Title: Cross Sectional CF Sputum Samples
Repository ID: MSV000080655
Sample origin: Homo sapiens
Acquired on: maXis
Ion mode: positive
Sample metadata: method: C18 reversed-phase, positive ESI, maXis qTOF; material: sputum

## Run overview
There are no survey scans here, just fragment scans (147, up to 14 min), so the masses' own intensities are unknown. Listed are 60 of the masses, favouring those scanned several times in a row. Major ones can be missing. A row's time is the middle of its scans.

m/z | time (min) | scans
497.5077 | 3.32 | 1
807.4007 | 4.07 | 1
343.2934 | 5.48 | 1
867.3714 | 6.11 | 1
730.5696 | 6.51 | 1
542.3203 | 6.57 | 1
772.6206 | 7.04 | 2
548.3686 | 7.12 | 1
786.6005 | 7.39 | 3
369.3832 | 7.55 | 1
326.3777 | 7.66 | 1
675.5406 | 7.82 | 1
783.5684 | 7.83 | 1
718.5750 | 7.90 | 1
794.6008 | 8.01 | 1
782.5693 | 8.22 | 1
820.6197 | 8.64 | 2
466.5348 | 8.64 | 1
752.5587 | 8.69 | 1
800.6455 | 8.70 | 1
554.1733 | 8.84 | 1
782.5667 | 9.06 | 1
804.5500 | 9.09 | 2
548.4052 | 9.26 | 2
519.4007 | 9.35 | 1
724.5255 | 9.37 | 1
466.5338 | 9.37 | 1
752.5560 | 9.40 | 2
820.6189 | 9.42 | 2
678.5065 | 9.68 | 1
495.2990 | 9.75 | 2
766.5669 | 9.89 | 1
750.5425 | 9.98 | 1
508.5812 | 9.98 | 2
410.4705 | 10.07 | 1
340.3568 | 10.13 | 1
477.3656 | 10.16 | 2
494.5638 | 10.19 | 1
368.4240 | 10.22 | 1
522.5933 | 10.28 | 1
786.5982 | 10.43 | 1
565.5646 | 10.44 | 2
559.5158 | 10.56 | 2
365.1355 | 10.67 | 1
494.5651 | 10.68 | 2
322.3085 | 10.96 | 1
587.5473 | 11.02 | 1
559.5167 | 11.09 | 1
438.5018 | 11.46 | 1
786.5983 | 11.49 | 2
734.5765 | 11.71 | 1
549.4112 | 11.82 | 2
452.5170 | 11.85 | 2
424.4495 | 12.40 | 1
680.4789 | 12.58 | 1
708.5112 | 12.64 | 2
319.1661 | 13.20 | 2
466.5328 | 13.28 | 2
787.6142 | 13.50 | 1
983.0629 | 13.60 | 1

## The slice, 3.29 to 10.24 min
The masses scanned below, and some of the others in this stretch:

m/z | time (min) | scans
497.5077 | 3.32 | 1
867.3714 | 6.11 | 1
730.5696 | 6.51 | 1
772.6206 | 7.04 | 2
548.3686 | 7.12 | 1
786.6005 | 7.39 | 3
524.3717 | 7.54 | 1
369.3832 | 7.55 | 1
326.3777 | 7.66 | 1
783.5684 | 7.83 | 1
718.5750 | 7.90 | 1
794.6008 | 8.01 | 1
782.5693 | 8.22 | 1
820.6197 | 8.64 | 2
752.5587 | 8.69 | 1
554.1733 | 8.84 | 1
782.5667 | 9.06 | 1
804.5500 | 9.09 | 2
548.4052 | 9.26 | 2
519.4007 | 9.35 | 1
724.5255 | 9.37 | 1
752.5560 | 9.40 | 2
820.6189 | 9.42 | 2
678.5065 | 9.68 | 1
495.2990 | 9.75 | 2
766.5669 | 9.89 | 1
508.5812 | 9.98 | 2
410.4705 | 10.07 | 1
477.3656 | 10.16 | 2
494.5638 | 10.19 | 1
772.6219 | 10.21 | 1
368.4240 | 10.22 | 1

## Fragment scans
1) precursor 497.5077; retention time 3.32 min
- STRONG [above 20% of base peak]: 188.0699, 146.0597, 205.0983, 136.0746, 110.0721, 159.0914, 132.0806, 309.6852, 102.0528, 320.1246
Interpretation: Fragments with one fitting formula: 159.0914 C10H11N2+, 132.0806 C9H10N+.

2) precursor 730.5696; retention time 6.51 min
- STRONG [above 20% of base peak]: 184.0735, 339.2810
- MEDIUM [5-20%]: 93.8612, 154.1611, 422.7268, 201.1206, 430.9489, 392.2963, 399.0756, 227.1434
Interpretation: Formula only (level 4): ion C41H81NO7P+; adduct uncertain.
Assigned peaks: 392.2963 = C27H38NO+ | 227.1434 = C16H19O+

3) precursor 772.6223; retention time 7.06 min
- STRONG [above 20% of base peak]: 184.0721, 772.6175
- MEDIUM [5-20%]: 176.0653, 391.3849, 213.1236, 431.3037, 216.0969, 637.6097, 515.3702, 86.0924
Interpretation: [M+H]+ of PC O-36:2, C44H86NO7P (rule-based lipid annotation).
Assigned peaks: 772.6175 = C44H87NO7P+ (precursor) | 637.6097 = C41H81O4+ | 213.1236 = C8H22O4P+

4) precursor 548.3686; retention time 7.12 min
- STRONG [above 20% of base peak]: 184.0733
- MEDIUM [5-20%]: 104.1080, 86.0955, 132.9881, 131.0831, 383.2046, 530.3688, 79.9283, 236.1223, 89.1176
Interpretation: LPC 20:2, C28H54NO7P, [M+H]+; lysophosphatidylcholine by its class-specific fragments. The chain is known only by its carbons and double bonds.
Assigned peaks: 104.1080 = C5H14NO+ | 86.0955 = C5H12N+

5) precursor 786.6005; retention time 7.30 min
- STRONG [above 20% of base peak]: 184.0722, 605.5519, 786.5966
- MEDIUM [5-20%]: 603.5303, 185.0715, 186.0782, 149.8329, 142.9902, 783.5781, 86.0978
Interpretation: Level 3: PC 36:2 | C44H84NO8P | [M+H]+. Sum composition; the individual chains are not resolved.
Assigned peaks: 786.5966 = C44H85NO8P+ (precursor) | 605.5519 = C39H73O4+ | 142.9902 = C5H4O3P+

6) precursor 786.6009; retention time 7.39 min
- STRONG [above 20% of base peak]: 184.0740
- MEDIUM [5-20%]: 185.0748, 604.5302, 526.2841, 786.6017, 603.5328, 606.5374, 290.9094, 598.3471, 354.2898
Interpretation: Fragments are those of a phosphatidylcholine. Mass fits PC 36:2, C44H84NO8P, as [M+H]+.
Assigned peaks: 786.6017 = C44H85NO8P+ (precursor) | 604.5302 = C38H70NO4+ | 603.5328 = C39H71O4+

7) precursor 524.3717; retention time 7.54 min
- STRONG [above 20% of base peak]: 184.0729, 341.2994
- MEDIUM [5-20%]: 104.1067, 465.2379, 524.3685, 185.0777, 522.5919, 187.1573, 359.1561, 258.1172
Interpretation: Lipid: LPC 18:0 (C26H54NO7P, [M+H]+).
Assigned peaks: 524.3685 = C26H55NO7P+ (precursor) | 104.1067 = C5H14NO+

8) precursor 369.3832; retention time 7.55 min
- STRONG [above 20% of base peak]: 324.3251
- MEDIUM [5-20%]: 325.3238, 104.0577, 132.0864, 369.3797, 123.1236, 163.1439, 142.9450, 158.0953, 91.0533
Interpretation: Likely formula C23H48N2O ([M+H]+, ion C23H49N2O+). Class: Fatty Acyls.
Possible structures for C23H48N2O [M+H]+ (probability): Stearamidopropyl dimethylamine, CCCCCCCCCCCCCCCCCC(=O)NCCCN(C)C: 46% | N-[3-(dimethylamino)propyl]-16-methylheptadecanamide, CC(C)CCCCCCCCCCCCCCC(=O)NCCCN(C)C: 15% | N-[1-(dimethylamino)propan-2-yl]octadecanamide, CCCCCCCCCCCCCCCCCC(=O)NC(C)CN(C)C: 7% | other: 32%
Assigned peaks: 369.3797 = C23H49N2O+ (precursor) | 324.3251 = C21H42NO+ (loss of C2H7N) | 91.0533 = C7H7+

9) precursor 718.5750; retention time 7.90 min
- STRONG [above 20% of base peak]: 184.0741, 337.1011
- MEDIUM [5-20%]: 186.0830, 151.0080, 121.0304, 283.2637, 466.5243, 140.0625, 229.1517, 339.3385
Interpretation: Probably PC O-32:1, C40H80NO7P, as [M+H]+.
Assigned peaks: 283.2637 = C18H35O2+

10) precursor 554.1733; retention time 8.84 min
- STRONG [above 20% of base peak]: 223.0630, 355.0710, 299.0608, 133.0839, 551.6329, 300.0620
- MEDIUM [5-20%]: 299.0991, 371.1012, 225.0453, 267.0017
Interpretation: Reads as siloxane background ion.

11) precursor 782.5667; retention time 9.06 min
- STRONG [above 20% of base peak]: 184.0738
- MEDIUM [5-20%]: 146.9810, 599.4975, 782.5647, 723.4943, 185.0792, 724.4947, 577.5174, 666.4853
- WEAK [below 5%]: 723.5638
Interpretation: Composition C42H82NNaO8P+; not identified further. Class: Glycerophospholipids.
Assigned peaks: 782.5647 = C42H82NNaO8P+ (precursor) | 723.5638 = C41H81NaO6P+ (loss of CHNO2) | 723.4943 = C39H73NaO8P+ (loss of C3H9N) | 666.4853 = C36H70NNaO6P+ | 146.9810 = C2H5NaO4P+

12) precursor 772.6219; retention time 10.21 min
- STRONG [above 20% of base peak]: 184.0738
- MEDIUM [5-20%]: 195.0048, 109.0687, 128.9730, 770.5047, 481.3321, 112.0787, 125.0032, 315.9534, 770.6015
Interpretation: Lipid: PC O-36:2 (C44H86NO7P, [M+H]+).
Assigned peaks: 481.3321 = C24H50O7P+ | 195.0048 = C5H8O6P+ | 128.9730 = C4H2O3P+

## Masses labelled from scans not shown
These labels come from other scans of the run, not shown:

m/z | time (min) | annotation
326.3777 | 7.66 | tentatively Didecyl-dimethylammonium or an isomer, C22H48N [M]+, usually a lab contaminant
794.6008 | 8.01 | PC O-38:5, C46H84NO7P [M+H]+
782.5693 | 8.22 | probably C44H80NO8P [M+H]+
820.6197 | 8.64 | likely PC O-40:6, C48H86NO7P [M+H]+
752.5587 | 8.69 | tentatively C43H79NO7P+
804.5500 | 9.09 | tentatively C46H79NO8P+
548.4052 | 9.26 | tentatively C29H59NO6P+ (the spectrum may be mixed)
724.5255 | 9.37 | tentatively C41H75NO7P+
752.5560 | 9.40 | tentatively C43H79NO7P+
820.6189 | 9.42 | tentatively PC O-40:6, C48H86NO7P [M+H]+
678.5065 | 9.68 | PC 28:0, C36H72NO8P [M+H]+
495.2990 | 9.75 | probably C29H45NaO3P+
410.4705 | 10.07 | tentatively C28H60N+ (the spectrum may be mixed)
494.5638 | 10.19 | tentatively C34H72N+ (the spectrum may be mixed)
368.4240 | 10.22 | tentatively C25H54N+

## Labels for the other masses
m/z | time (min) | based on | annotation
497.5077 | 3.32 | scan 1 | no label
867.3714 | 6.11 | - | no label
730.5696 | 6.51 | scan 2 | C41H81NO7P+
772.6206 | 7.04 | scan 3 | PC O-36:2, C44H86NO7P [M+H]+
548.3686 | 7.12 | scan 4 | LPC 20:2, C28H54NO7P [M+H]+
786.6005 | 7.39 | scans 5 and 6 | PC 36:2, C44H84NO8P [M+H]+
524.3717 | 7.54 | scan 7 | LPC 18:0, C26H54NO7P [M+H]+
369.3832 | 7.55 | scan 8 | probably C23H48N2O [M+H]+
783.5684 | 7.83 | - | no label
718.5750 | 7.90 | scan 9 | likely PC O-32:1, C40H80NO7P [M+H]+
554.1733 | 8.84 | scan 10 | probably a siloxane background ion
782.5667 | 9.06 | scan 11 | C42H82NNaO8P+
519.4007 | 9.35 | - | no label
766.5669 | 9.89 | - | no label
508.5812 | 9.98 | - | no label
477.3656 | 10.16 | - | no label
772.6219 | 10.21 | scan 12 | PC O-36:2, C44H86NO7P [M+H]+